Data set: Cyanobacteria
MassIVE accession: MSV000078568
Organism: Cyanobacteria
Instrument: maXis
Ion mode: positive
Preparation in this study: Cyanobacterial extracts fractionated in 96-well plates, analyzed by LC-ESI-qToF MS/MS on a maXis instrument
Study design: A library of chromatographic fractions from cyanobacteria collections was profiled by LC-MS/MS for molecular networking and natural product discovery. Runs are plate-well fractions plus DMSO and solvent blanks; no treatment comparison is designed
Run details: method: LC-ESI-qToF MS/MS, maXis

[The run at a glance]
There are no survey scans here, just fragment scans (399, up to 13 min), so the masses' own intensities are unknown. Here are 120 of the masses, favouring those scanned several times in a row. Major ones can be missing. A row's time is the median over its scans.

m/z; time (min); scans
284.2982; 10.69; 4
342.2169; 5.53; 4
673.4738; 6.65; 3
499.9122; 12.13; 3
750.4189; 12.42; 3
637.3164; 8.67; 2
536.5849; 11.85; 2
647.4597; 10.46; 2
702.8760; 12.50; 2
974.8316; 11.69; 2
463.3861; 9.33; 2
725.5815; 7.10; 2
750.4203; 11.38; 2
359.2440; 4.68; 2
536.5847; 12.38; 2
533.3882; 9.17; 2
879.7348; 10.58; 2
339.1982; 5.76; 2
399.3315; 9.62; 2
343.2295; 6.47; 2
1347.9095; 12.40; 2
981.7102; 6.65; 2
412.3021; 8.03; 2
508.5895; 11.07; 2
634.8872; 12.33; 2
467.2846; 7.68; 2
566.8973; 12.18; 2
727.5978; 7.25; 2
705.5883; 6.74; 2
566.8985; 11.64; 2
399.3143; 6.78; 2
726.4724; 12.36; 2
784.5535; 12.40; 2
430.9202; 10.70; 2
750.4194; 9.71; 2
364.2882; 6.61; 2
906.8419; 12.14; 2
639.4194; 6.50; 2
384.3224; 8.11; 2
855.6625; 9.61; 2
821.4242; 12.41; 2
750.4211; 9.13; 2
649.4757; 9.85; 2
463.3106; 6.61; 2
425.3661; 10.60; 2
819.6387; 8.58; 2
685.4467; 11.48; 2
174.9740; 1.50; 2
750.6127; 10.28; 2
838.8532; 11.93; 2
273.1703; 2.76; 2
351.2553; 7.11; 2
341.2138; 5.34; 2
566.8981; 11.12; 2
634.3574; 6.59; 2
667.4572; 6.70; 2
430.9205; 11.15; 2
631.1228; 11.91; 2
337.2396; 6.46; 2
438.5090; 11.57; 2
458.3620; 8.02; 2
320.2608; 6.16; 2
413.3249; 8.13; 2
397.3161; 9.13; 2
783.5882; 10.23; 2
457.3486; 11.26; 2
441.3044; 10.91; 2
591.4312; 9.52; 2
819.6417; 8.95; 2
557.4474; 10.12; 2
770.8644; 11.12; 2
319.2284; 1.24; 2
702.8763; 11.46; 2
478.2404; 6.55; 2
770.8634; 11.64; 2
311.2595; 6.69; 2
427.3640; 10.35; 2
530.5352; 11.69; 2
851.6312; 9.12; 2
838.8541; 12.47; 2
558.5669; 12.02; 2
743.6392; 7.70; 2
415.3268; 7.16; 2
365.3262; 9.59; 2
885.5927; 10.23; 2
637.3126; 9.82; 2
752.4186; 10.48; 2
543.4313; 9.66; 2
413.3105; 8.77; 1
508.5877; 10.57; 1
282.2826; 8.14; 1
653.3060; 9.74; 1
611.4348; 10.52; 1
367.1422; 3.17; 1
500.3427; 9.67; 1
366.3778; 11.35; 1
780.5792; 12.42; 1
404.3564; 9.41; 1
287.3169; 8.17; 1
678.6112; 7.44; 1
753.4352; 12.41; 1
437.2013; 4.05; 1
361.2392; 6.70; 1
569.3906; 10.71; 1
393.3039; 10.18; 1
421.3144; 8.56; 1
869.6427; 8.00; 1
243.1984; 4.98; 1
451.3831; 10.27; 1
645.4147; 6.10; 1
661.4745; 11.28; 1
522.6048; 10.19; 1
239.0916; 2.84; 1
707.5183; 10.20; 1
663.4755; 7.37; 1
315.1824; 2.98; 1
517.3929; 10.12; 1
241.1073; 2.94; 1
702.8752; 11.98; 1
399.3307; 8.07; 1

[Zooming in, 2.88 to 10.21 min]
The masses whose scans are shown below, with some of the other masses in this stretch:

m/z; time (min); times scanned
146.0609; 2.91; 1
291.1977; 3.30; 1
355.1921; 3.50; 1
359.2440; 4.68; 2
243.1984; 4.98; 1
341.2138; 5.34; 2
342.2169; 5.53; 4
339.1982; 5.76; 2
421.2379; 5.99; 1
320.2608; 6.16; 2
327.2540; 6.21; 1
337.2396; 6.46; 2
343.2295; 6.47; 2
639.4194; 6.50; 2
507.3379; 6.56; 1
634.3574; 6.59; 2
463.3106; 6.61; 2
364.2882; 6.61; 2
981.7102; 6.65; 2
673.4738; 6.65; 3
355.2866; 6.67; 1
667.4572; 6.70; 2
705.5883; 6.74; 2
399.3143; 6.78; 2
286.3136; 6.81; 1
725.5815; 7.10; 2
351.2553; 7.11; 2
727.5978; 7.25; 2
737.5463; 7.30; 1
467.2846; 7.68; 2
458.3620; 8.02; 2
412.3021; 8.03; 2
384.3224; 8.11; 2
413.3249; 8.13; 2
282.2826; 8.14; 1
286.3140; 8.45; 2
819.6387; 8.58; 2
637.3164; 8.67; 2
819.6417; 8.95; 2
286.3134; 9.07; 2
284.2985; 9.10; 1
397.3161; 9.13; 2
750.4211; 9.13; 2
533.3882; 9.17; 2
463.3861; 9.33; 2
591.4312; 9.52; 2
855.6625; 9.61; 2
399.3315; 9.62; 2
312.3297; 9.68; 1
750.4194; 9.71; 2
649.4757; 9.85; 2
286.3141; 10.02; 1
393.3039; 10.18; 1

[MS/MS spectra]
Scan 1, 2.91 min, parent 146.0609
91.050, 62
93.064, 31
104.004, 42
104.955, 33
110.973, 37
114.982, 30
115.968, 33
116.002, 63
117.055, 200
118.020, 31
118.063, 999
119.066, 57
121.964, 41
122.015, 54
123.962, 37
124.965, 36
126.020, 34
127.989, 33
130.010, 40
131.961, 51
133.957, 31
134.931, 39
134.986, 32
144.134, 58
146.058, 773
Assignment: Tentative composition C9H8NO+. A better scan would help confirm this.

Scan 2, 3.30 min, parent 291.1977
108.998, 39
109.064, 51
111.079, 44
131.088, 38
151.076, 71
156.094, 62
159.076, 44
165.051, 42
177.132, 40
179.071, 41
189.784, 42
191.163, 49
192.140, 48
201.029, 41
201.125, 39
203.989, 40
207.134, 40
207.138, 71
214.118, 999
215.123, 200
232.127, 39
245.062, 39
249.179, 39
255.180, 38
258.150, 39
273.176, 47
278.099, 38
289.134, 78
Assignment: Ion formula C18H27O3+; adduct and structure open. A better scan would help confirm this. Much of the strong signal is not assigned to this ion.

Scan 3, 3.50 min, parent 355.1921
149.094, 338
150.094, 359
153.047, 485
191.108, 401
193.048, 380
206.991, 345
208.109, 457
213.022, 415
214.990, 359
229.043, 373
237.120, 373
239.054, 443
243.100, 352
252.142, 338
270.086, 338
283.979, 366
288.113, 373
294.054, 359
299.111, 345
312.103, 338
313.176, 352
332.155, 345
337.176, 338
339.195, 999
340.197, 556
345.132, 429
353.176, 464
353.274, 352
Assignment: Tentative composition C20H28NaO4+. A better scan would help confirm this.

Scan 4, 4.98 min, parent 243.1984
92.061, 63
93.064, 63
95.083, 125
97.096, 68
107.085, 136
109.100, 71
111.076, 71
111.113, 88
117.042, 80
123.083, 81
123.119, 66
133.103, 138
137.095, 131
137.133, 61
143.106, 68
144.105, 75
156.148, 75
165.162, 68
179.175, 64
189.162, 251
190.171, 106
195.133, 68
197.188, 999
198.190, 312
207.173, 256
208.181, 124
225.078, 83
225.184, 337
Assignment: Tentative composition C14H27O3+. A better scan would help confirm this. (p = 0.74).
Peaks:
- 107.085 C8H11+
- 109.100 C8H13+
- 133.103 C10H13+
- 137.133 C10H17+
- 143.106 C8H15O2+
- 165.162 C12H21+ (loss of C2H6O3)
- 189.162 C14H21+ (loss of 3 H2O)
- 197.188 C13H25O+ (loss of CH2O2)
- 207.173 C14H23O+ (loss of 2 H2O)
- 225.184 C14H25O2+ (loss of H2O)
Possible structures for C14H26O3 [M+H]+ (probability):
- 5-oxotetradecanoic acid, CCCCCCCCCC(=O)CCCC(=O)O: 0.18
- other: 0.82

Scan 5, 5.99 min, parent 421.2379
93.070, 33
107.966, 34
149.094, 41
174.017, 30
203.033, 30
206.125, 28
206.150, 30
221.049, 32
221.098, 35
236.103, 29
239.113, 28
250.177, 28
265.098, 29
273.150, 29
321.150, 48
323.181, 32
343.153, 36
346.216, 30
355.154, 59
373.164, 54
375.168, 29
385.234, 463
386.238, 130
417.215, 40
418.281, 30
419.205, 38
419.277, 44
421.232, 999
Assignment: [M+Na]+ of C18H39O7P; best candidate, uncertain: Tri(butoxyethyl)phosphate, CCCCOCCOP(=O)(OCCOCCCC)OCCOCCCC. A better scan would help confirm this. (p = 0.51).
Peaks:
- 93.070 C7H9+
- 385.234 C17H38O7P+ (loss of CHNa)
- 421.232 C18H39NaO7P+ precursor
Possible structures for C18H39O7P [M+Na]+ (probability):
- Tri(butoxyethyl)phosphate, CCCCOCCOP(=O)(OCCOCCCC)OCCOCCCC: 0.51
- other: 0.49

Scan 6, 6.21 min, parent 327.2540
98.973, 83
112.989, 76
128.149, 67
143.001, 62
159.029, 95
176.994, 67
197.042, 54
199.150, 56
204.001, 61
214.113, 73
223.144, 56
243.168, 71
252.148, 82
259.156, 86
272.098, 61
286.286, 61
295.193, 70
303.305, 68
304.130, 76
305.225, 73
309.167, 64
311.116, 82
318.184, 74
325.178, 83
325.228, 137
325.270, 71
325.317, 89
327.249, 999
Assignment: Tentative composition C19H35O4+. This ion alone may not settle the call.

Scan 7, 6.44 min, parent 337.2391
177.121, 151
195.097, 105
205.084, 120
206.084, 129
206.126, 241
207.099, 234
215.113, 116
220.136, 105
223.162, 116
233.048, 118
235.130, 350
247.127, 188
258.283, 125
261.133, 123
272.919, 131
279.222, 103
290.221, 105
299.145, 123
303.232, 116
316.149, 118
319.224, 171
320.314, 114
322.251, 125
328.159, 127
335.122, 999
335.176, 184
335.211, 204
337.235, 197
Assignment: Tentative composition C20H33O4+. A better scan would help confirm this. Much of the strong signal is not assigned to this ion.

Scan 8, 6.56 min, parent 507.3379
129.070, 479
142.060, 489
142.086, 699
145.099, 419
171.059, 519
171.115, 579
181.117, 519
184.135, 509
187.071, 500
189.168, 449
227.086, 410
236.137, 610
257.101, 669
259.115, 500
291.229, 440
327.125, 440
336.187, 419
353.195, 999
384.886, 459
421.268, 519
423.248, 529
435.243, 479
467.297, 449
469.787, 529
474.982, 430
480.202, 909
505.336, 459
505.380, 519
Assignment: Tentative composition C29H47O7+. A better scan would help confirm this.

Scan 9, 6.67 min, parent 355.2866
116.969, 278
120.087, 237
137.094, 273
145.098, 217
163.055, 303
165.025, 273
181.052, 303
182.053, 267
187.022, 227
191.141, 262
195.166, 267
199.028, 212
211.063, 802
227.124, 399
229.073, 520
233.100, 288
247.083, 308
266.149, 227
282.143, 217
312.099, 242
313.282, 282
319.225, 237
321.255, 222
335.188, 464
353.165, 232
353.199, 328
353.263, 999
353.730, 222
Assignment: Tentative composition C21H39O4+. A better scan would help confirm this.

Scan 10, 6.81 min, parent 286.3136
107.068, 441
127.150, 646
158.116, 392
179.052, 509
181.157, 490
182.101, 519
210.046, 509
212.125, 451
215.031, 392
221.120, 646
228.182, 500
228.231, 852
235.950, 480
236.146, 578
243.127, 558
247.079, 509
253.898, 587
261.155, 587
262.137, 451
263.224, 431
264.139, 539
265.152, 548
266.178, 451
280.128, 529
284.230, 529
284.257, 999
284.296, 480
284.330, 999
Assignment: Tentative composition C18H40NO+. A better scan would help confirm this.

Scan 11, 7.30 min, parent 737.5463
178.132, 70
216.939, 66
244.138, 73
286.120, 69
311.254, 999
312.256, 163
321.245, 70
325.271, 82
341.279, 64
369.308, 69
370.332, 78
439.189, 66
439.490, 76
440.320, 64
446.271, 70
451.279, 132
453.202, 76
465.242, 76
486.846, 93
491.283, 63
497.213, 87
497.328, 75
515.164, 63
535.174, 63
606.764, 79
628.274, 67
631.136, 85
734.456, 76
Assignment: Tentative composition C38H78N2O9P+. Much of the strong signal is not assigned to this ion.

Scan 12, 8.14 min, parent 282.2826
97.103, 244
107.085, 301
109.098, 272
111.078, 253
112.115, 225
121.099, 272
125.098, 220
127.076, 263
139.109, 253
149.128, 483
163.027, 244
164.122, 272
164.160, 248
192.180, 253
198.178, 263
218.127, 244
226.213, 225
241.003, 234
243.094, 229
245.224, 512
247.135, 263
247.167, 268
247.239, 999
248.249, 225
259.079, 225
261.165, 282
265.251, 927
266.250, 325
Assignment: Tentative composition C18H36NO+. A better scan would help confirm this.

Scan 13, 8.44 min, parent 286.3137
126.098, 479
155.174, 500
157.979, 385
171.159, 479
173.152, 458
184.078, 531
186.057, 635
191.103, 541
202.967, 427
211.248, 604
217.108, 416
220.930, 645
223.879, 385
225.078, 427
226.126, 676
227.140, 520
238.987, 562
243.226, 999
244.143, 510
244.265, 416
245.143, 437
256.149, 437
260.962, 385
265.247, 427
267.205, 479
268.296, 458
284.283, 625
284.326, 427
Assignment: Tentative composition C18H40NO+. A better scan would help confirm this.

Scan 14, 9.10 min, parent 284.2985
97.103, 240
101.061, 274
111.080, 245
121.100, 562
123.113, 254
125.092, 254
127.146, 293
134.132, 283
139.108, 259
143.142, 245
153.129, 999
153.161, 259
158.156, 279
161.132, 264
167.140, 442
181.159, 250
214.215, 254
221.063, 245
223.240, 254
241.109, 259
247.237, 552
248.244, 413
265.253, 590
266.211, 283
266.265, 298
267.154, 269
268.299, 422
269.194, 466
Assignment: Tentative composition C18H38NO+. A better scan would help confirm this.

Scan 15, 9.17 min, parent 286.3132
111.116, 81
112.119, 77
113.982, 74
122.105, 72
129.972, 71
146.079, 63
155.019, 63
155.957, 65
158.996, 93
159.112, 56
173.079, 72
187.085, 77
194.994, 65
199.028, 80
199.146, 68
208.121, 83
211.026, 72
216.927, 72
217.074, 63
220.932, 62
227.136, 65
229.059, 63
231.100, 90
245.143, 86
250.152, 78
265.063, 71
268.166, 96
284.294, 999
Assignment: Ion formula C18H40NO+; adduct and structure open. A better scan would help confirm this.

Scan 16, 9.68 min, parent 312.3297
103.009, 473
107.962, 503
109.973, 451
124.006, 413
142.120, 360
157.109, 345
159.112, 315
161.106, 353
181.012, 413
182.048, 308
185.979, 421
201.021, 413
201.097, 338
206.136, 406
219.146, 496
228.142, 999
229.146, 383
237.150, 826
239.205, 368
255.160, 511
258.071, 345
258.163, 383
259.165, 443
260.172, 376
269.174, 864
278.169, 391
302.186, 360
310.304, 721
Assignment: Tentative composition C20H42NO+. A better scan would help confirm this. Much of the strong signal is not assigned to this ion.

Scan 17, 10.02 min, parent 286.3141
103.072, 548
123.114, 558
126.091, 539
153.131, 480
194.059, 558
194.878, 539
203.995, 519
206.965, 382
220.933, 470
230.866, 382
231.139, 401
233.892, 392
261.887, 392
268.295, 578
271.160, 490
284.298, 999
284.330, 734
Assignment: Ion formula C18H40NO+; adduct and structure open. A better scan would help confirm this.

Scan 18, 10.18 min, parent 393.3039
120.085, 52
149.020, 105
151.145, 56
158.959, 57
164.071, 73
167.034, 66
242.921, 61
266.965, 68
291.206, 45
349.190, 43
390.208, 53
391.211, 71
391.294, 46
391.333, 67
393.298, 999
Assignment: Tentative composition C24H41O4+. A better scan would help confirm this.

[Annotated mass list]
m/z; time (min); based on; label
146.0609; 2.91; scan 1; tentatively C9H8NO+
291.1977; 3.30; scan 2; probably C18H27O3+ (the spectrum may be mixed)
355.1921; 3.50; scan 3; tentatively C20H28NaO4+
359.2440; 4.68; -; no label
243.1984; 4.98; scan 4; tentatively C14H27O3+
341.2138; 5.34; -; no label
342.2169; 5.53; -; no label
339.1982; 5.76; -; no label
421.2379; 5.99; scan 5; tentatively Tri(butoxyethyl)phosphate, C18H39O7P [M+Na]+, usually a lab contaminant
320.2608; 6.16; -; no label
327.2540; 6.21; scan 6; tentatively C19H35O4+
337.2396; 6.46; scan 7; tentatively C20H33O4+ (the spectrum may be mixed)
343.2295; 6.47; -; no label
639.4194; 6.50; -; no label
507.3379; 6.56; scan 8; tentatively C29H47O7+, in a PEG-type series, so probably a contaminant
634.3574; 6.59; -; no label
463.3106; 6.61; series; likely an ethoxylated polymer, one of a series with steps of C2H4O
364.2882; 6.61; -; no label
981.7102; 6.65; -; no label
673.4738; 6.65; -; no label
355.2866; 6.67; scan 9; tentatively C21H39O4+
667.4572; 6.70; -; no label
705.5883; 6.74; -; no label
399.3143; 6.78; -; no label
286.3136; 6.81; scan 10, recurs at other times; tentatively C18H40NO+ (perhaps background, or a peak's tail)
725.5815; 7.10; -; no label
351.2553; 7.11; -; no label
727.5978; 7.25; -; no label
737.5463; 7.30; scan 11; tentatively C38H78N2O9P+ (the spectrum may be mixed)
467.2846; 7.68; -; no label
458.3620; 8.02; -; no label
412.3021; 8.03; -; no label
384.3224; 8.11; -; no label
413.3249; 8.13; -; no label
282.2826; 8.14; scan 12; tentatively C18H36NO+
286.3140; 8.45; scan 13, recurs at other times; tentatively C18H40NO+ (perhaps background, or a peak's tail)
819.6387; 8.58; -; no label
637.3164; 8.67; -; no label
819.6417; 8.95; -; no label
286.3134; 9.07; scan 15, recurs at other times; probably C18H40NO+ (perhaps background, or a peak's tail)
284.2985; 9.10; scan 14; tentatively C18H38NO+
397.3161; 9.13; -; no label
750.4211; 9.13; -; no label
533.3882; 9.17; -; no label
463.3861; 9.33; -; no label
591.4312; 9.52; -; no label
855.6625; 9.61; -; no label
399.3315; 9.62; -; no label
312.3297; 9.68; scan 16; tentatively C20H42NO+ (the spectrum may be mixed)
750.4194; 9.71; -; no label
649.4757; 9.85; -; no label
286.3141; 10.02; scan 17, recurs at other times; probably C18H40NO+ (perhaps background, or a peak's tail)
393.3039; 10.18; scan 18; tentatively C24H41O4+